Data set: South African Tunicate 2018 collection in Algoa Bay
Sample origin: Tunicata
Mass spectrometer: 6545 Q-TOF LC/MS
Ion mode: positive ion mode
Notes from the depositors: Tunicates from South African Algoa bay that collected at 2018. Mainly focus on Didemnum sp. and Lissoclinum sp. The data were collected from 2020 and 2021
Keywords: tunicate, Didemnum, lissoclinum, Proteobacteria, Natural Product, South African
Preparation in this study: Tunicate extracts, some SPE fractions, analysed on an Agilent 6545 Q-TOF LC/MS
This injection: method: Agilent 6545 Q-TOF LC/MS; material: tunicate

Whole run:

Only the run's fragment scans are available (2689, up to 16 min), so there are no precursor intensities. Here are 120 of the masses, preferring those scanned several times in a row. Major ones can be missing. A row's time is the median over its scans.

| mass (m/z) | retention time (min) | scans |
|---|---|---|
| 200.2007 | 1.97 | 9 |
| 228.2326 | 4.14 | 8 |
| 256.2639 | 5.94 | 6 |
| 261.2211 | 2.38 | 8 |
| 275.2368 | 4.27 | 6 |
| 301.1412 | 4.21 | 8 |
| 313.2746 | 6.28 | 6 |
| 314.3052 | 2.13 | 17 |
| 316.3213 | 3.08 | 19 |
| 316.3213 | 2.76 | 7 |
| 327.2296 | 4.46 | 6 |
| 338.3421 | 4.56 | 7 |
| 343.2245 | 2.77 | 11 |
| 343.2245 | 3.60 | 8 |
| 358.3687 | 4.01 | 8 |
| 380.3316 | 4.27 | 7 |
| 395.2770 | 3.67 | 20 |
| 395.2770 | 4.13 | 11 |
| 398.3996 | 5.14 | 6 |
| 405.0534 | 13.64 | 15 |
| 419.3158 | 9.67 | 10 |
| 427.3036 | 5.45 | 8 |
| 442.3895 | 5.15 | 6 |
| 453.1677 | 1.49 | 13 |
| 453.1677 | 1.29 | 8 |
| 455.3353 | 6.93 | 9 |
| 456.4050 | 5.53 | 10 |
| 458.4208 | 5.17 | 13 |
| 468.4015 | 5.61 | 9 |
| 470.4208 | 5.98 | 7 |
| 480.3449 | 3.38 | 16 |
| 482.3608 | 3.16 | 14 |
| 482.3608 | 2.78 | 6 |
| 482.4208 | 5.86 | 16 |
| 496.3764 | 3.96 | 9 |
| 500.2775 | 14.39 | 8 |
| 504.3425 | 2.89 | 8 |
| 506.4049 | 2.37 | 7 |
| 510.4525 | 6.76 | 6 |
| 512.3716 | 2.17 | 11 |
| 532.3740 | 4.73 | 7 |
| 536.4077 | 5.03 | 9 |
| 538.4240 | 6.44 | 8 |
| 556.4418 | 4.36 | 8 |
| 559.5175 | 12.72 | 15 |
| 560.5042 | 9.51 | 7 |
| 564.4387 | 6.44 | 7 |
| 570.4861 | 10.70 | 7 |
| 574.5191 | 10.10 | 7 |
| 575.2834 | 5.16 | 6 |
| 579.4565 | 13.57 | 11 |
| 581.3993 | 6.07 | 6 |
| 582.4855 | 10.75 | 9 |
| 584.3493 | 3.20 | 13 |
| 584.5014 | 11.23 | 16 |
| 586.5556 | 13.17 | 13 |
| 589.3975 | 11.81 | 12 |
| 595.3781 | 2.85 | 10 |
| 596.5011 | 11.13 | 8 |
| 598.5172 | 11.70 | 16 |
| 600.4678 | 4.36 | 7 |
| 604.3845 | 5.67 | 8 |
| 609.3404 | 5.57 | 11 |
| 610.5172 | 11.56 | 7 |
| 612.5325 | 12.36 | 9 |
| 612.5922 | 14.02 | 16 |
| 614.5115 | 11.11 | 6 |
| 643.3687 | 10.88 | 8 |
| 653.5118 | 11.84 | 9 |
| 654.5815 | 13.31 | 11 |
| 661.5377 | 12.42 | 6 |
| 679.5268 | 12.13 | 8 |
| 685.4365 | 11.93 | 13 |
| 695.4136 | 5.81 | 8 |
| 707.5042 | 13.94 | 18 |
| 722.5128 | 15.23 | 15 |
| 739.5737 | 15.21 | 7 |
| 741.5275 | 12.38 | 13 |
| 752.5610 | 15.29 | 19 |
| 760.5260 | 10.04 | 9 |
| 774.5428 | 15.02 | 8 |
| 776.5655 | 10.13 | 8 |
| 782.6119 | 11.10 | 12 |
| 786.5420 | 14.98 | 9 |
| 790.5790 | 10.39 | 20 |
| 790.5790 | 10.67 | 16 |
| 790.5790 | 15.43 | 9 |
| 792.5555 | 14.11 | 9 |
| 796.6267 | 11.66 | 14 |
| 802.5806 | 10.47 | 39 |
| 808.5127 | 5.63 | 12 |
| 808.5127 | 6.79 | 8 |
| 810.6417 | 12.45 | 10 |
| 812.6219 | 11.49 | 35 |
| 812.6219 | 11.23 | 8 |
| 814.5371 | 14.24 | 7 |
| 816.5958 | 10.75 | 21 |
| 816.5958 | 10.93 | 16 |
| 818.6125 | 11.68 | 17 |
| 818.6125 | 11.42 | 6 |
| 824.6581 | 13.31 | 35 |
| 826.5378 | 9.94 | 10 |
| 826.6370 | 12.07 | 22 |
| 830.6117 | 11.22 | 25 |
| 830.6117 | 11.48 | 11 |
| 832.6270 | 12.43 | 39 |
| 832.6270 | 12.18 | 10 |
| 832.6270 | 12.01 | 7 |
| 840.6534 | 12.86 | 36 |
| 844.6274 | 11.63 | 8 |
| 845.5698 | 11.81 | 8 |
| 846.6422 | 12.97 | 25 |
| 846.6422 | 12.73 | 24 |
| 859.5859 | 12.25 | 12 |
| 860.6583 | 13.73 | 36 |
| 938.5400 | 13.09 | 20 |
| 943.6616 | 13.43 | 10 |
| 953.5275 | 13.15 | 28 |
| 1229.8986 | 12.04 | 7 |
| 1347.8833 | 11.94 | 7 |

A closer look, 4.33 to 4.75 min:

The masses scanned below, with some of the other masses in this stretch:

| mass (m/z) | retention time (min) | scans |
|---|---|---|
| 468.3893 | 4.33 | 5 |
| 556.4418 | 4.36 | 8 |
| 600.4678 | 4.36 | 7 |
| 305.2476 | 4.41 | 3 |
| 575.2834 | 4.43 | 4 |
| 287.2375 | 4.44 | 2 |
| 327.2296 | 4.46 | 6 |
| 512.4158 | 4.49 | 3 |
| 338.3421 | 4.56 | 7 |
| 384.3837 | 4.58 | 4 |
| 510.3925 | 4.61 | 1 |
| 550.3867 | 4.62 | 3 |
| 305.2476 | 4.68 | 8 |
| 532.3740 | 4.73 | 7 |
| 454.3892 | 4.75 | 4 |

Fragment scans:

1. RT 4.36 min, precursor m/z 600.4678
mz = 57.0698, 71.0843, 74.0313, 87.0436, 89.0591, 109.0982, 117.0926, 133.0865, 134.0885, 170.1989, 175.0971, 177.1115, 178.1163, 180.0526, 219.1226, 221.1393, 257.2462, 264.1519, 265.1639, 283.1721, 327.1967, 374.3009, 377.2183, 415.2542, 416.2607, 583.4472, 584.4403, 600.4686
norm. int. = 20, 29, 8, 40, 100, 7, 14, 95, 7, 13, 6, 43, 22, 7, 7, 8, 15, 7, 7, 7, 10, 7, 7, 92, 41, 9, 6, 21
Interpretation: Level 3: C30H62O10 | [M+NH4]+ | Polidocanol or isomer | CCCCCCCCCCCCOCCOCCOCCOCCOCCOCCOCCOCCOCCO Chain isomers are possible. Class: Organic oxygen compounds / Organooxygen compounds.
Peaks: m/z 600.4686 C30H66NO10+ (precursor) | m/z 415.2542 C18H39O10+ | m/z 265.1639 C12H25O6+ | m/z 257.2462 C16H33O2+ | m/z 221.1393 C10H21O5+ | m/z 177.1115 C8H17O4+ | m/z 175.0971 C8H15O4+ | m/z 133.0865 C6H13O3+ | m/z 89.0591 C4H9O2+ | m/z 87.0436 C4H7O2+ | m/z 57.0698 C4H9+

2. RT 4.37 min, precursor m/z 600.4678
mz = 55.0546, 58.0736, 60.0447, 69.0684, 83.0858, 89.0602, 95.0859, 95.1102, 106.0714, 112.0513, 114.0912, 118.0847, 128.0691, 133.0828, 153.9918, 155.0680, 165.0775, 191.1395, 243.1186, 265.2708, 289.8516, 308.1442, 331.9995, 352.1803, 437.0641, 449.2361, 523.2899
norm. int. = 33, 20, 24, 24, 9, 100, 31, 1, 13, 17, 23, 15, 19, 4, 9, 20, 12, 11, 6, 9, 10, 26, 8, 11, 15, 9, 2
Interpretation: The ion is C30H66NO10+. Likely class: Organooxygen compounds.
Peaks: m/z 165.0775 C9H11NO2+• | m/z 95.0859 C7H11+ | m/z 89.0602 C4H9O2+ | m/z 83.0858 C6H11+ | m/z 55.0546 C4H7+

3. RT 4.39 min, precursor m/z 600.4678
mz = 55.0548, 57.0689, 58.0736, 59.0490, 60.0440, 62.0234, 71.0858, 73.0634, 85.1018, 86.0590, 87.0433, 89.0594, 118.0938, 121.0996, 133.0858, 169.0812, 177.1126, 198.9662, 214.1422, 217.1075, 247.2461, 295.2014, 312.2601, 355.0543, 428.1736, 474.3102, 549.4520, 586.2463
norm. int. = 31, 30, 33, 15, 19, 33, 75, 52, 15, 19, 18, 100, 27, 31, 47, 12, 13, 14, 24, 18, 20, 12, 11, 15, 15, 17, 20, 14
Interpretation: The ion is C30H66NO10+. Likely class: Organooxygen compounds.
Peaks: m/z 217.1075 C10H17O5+ | m/z 177.1126 C8H17O4+ | m/z 133.0858 C6H13O3+ | m/z 89.0594 C4H9O2+ | m/z 87.0433 C4H7O2+ | m/z 85.1018 C6H13+ | m/z 71.0858 C5H11+ | m/z 59.0490 C3H7O+ | m/z 57.0689 C4H9+ | m/z 55.0548 C4H7+

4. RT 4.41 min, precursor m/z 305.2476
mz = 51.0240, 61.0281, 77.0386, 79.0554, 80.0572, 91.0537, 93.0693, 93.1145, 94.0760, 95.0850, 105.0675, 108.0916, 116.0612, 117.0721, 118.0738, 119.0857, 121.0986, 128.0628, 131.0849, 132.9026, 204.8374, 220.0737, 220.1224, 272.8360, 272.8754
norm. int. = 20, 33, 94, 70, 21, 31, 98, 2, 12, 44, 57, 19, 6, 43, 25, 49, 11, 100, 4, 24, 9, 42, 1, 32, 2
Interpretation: The ion is C20H33O2+.
Chance of each structure for C20H32O2 [M+H]+: Drostanolone, CC1CC2(C)C(CCC3C4CCC(O)C4(C)CCC32)CC1=O: 0.18 | mestanolone, CC12CCC(=O)CC1CCC1C2CCC2(C)C1CCC2(C)O: 0.05 | other: 0.77
Peaks: m/z 131.0849 C10H11+ | m/z 128.0628 C10H8+• | m/z 119.0857 C9H11+ | m/z 95.0850 C7H11+ | m/z 93.0693 C7H9+ | m/z 91.0537 C7H7+ | m/z 77.0386 C6H5+ | m/z 61.0281 C2H5O2+

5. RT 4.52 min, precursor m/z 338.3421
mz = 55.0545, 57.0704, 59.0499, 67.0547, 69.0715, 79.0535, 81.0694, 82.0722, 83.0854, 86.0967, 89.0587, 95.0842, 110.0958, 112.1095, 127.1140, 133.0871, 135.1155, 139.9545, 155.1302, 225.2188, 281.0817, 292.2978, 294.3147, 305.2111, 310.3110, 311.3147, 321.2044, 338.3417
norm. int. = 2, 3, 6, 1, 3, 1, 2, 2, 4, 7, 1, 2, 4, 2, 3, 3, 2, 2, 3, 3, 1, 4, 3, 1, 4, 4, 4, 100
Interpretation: Ion formula probably C22H44NO+.

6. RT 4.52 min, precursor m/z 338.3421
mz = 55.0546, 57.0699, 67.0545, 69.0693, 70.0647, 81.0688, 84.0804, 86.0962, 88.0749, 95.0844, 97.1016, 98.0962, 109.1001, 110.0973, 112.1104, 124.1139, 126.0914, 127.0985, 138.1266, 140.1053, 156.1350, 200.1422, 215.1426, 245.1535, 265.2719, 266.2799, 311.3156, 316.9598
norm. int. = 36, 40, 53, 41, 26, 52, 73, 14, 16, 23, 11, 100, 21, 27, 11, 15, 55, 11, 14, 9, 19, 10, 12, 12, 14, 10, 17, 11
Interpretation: Ion formula probably C22H44NO+.
Peaks: m/z 126.0914 C7H12NO+ | m/z 110.0973 C7H12N+ | m/z 109.1001 C8H13+ | m/z 98.0962 C6H12N+ | m/z 97.1016 C7H13+ | m/z 88.0749 C4H10NO+ | m/z 86.0962 C5H12N+ | m/z 84.0804 C5H10N+ | m/z 70.0647 C4H8N+ | m/z 69.0693 C5H9+ | m/z 67.0545 C5H7+ | m/z 57.0699 C4H9+ | m/z 55.0546 C4H7+

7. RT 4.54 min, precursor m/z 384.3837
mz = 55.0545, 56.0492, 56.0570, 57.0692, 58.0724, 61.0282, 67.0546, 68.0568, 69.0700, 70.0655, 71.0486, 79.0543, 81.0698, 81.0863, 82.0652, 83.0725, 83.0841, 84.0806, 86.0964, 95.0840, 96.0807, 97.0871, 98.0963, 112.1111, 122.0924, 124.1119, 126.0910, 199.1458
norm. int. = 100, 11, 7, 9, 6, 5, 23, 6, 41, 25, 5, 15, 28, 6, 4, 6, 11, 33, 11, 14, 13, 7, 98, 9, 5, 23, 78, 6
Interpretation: C24H50NO2+; most likely C24H49NO2 as [M+H]+. No structure assigned.
Peaks: m/z 126.0910 C7H12NO+ | m/z 124.1119 C8H14N+ | m/z 112.1111 C7H14N+ | m/z 98.0963 C6H12N+ | m/z 96.0807 C6H10N+ | m/z 86.0964 C5H12N+ | m/z 84.0806 C5H10N+ | m/z 82.0652 C5H8N+ | m/z 81.0698 C6H9+ | m/z 79.0543 C6H7+ | m/z 71.0486 C4H7O+ | m/z 70.0655 C4H8N+ | m/z 69.0700 C5H9+ | m/z 67.0546 C5H7+ | m/z 61.0282 C2H5O2+ | m/z 57.0692 C4H9+ | m/z 56.0492 C3H6N+ | m/z 55.0545 C4H7+

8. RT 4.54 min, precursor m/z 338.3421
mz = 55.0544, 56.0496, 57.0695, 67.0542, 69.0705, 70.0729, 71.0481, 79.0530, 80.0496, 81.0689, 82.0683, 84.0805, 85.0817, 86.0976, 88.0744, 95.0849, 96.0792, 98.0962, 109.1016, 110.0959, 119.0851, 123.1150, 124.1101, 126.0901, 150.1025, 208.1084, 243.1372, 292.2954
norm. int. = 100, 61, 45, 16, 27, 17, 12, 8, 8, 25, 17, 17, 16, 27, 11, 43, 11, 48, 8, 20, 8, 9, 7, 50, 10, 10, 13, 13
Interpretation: Ion formula probably C22H44NO+.
Peaks: m/z 119.0851 C9H11+ | m/z 110.0959 C7H12N+ | m/z 109.1016 C8H13+ | m/z 98.0962 C6H12N+ | m/z 95.0849 C7H11+ | m/z 84.0805 C5H10N+ | m/z 81.0689 C6H9+ | m/z 80.0496 C5H6N+ | m/z 71.0481 C4H7O+ | m/z 69.0705 C5H9+ | m/z 67.0542 C5H7+ | m/z 57.0695 C4H9+ | m/z 56.0496 C3H6N+ | m/z 55.0544 C4H7+

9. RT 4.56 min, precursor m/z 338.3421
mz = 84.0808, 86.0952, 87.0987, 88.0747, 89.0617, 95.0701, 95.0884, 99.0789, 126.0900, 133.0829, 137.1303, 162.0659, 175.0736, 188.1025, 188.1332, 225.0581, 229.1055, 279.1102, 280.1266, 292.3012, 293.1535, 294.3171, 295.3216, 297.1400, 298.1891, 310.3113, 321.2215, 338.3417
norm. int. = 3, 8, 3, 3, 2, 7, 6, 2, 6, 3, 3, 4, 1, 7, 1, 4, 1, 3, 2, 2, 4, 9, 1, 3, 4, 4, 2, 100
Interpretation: The ion is C22H44NO+. A better scan would help confirm this.

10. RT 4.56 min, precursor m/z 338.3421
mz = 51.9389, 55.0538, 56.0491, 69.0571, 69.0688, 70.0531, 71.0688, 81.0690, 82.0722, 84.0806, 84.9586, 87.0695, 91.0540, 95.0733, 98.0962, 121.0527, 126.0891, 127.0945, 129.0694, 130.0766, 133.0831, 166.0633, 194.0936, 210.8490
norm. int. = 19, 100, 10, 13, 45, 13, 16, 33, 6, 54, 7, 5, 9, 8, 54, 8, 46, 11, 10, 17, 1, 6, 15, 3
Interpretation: The ion is C22H44NO+.
Peaks: m/z 98.0962 C6H12N+ | m/z 91.0540 C7H7+ | m/z 84.0806 C5H10N+ | m/z 81.0690 C6H9+ | m/z 56.0491 C3H6N+ | m/z 55.0538 C4H7+

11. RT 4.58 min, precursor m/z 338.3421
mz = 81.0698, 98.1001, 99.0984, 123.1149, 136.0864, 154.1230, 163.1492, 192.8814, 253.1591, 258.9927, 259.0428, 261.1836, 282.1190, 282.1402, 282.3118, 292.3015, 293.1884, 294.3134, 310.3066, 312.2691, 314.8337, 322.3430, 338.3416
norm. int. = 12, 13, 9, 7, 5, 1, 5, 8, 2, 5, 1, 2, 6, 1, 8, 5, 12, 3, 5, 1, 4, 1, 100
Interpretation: The ion is C22H44NO+. A better scan would help confirm this.

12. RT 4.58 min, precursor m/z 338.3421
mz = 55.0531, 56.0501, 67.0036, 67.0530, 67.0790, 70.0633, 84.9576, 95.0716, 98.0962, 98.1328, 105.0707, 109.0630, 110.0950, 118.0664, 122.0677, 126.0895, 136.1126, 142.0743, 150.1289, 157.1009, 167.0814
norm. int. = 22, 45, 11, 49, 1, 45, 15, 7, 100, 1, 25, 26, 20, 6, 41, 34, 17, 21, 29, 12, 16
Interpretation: The ion is C22H44NO+. A better scan would help confirm this.

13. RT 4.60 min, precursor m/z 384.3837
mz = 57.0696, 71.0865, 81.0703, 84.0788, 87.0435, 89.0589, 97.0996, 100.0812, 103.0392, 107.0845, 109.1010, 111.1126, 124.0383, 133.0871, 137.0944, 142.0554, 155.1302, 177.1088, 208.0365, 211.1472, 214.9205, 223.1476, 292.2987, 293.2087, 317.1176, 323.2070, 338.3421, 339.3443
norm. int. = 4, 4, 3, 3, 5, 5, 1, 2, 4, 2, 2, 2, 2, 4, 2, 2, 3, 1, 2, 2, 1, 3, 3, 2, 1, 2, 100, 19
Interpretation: The ion is C24H50NO2+.
Peaks: m/z 338.3421 C22H44NO+ | m/z 87.0435 C4H7O2+

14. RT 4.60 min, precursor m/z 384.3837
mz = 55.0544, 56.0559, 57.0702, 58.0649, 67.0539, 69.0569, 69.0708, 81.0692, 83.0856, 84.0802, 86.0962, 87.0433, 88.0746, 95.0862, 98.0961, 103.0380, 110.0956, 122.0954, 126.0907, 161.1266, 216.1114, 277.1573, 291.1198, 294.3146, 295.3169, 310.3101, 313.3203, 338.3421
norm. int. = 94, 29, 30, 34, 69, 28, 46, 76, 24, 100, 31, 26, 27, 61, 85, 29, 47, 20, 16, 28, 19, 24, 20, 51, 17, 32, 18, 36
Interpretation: C24H50NO2+; most likely C24H49NO2 as [M+H]+. No structure assigned.
Peaks: m/z 338.3421 C22H44NO+ | m/z 310.3101 C20H40NO+ | m/z 294.3146 C20H40N+ | m/z 126.0907 C7H12NO+ | m/z 122.0954 C8H12N+ | m/z 110.0956 C7H12N+ | m/z 98.0961 C6H12N+ | m/z 95.0862 C7H11+ | m/z 87.0433 C4H7O2+ | m/z 86.0962 C5H12N+ | m/z 84.0802 C5H10N+ | m/z 83.0856 C6H11+ | m/z 81.0692 C6H9+ | m/z 69.0708 C5H9+ | m/z 67.0539 C5H7+ | m/z 58.0649 C3H8N+ | m/z 57.0702 C4H9+ | m/z 55.0544 C4H7+

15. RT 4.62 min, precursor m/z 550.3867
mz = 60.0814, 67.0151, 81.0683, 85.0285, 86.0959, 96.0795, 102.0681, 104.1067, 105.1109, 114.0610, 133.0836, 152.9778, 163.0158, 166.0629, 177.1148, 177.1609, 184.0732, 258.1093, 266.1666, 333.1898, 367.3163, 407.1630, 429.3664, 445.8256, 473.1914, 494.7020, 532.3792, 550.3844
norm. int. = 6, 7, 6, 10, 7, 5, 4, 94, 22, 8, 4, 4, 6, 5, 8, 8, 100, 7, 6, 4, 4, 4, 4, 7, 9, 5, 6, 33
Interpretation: [M+H]+ of LPC 20:1, C28H56NO7P (rule-based lipid annotation).
Peaks: m/z 550.3844 C28H57NO7P+ (precursor) | m/z 258.1093 C8H21NO6P+ | m/z 166.0629 C5H13NO3P+ | m/z 163.0158 C5H8O4P+ | m/z 104.1067 C5H14NO+ | m/z 86.0959 C5H12N+ | m/z 85.0285 C4H5O2+ | m/z 60.0814 C3H10N+

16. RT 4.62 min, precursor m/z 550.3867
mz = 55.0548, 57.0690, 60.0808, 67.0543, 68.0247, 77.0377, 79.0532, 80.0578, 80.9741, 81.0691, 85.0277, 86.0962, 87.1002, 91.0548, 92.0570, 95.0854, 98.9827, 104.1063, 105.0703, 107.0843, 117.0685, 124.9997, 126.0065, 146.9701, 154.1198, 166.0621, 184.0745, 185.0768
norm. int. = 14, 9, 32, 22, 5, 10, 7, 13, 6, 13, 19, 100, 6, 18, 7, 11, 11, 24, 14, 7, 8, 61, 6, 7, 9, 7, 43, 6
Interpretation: Level 3: LPC 20:1 | C28H56NO7P | [M+H]+.
Peaks: m/z 166.0621 C5H13NO3P+ | m/z 124.9997 C2H6O4P+ | m/z 105.0703 C8H9+ | m/z 104.1063 C5H14NO+ | m/z 95.0854 C7H11+ | m/z 91.0548 C7H7+ | m/z 86.0962 C5H12N+ | m/z 85.0277 C4H5O2+ | m/z 81.0691 C6H9+ | m/z 80.9741 H2O3P+ | m/z 79.0532 C6H7+ | m/z 77.0377 C6H5+ | m/z 67.0543 C5H7+ | m/z 60.0808 C3H10N+ | m/z 57.0690 C4H9+ | m/z 55.0548 C4H7+

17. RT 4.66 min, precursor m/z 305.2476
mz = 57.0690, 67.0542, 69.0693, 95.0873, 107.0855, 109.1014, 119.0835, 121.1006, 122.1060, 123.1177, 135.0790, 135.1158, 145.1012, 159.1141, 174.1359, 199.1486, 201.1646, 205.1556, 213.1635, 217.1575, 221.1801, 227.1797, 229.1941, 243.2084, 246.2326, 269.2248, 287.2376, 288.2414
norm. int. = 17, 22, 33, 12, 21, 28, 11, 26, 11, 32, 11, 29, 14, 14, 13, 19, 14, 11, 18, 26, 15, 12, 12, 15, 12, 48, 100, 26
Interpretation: The ion is C20H33O2+.
Peaks: m/z 287.2376 C20H31O+ | m/z 269.2248 C20H29+ | m/z 229.1941 C17H25+ | m/z 227.1797 C17H23+ | m/z 217.1575 C15H21O+ | m/z 201.1646 C15H21+ | m/z 145.1012 C11H13+ | m/z 135.1158 C10H15+ | m/z 123.1177 C9H15+ | m/z 121.1006 C9H13+ | m/z 109.1014 C8H13+ | m/z 107.0855 C8H11+ | m/z 69.0693 C5H9+ | m/z 67.0542 C5H7+ | m/z 57.0690 C4H9+

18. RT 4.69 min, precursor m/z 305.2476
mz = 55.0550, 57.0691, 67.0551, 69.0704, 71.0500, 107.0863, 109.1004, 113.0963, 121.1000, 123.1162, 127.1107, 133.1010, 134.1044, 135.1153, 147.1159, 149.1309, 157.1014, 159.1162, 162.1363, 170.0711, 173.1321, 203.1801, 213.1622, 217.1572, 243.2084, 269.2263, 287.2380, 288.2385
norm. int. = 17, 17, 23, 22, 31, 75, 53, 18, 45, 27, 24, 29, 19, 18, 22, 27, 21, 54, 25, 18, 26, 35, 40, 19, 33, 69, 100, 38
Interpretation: The ion is C20H33O2+.
Chance of each structure for C20H32O2 [M+H]+: Drostanolone, CC1CC2(C)C(CCC3C4CCC(O)C4(C)CCC32)CC1=O: 0.10 | Methandriol, CC12CCC(O)CC1=CCC1C2CCC2(C)C1CCC2(C)O: 0.06 | other: 0.84
Peaks: m/z 287.2380 C20H31O+ | m/z 269.2263 C20H29+ | m/z 203.1801 C15H23+ | m/z 173.1321 C13H17+ | m/z 159.1162 C12H15+ | m/z 157.1014 C12H13+ | m/z 147.1159 C11H15+ | m/z 133.1010 C10H13+ | m/z 127.1107 C8H15O+ | m/z 123.1162 C9H15+ | m/z 113.0963 C7H13O+ | m/z 109.1004 C8H13+ | m/z 107.0863 C8H11+ | m/z 71.0500 C4H7O+ | m/z 69.0704 C5H9+ | m/z 67.0551 C5H7+ | m/z 57.0691 C4H9+ | m/z 55.0550 C4H7+

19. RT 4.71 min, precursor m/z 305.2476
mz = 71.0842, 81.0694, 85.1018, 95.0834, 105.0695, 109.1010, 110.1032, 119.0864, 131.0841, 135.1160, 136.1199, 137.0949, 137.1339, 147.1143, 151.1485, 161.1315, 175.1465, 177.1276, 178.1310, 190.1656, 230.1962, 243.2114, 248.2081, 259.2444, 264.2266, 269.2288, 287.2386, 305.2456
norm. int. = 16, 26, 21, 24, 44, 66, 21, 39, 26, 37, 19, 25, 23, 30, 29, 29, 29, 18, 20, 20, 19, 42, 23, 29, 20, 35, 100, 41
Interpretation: The ion is C20H33O2+.

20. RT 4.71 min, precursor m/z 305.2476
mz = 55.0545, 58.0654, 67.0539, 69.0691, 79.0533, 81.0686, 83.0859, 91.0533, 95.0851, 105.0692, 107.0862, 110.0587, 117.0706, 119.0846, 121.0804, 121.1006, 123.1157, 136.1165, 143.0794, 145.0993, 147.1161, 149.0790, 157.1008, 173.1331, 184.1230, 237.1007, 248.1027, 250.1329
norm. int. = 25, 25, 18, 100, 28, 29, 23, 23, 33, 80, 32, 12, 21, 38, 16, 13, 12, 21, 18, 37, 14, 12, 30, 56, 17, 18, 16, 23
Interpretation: The ion is C20H33O2+.
Peaks: m/z 173.1331 C13H17+ | m/z 157.1008 C12H13+ | m/z 147.1161 C11H15+ | m/z 121.1006 C9H13+ | m/z 119.0846 C9H11+ | m/z 117.0706 C9H9+ | m/z 107.0862 C8H11+ | m/z 105.0692 C8H9+ | m/z 95.0851 C7H11+ | m/z 91.0533 C7H7+ | m/z 83.0859 C6H11+ | m/z 79.0533 C6H7+ | m/z 69.0691 C5H9+ | m/z 67.0539 C5H7+ | m/z 55.0545 C4H7+

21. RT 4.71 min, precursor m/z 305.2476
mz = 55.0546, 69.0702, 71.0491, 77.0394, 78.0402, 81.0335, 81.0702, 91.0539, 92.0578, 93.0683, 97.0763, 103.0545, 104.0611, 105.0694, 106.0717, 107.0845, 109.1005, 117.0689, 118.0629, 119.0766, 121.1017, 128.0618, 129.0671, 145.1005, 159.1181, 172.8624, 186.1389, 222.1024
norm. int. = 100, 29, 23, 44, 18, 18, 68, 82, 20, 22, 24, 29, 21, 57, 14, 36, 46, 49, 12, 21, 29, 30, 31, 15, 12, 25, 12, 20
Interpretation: The ion is C20H33O2+.
Chance of each structure for C20H32O2 [M+H]+: Drostanolone, CC1CC2(C)C(CCC3C4CCC(O)C4(C)CCC32)CC1=O: 0.24 | other: 0.76
Peaks: m/z 145.1005 C11H13+ | m/z 128.0618 C10H8+• | m/z 121.1017 C9H13+ | m/z 117.0689 C9H9+ | m/z 109.1005 C8H13+ | m/z 105.0694 C8H9+ | m/z 104.0611 C8H8+• | m/z 103.0545 C8H7+ | m/z 91.0539 C7H7+ | m/z 81.0702 C6H9+ | m/z 81.0335 C5H5O+ | m/z 77.0394 C6H5+ | m/z 71.0491 C4H7O+ | m/z 69.0702 C5H9+ | m/z 55.0546 C4H7+

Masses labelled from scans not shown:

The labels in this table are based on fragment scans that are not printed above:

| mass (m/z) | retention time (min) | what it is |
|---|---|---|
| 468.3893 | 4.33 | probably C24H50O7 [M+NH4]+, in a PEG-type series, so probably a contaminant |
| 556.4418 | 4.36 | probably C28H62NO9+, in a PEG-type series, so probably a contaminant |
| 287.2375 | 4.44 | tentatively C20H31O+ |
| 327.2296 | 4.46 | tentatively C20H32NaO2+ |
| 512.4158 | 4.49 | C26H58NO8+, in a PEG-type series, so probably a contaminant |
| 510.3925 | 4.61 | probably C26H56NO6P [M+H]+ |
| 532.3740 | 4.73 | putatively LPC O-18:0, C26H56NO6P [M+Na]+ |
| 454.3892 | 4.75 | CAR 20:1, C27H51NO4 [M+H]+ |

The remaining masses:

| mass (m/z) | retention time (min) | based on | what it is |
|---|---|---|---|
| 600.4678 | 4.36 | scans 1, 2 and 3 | tentatively Polidocanol or an isomer, C30H62O10 [M+NH4]+, usually a lab contaminant |
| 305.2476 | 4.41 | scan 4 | C20H33O2+ |
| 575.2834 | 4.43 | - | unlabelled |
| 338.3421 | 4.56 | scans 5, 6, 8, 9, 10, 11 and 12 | tentatively C22H44NO+ |
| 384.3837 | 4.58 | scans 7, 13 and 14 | probably C24H49NO2 [M+H]+ |
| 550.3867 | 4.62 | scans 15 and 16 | LPC 20:1, C28H56NO7P [M+H]+ |
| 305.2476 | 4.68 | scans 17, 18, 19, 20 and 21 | C20H33O2+ |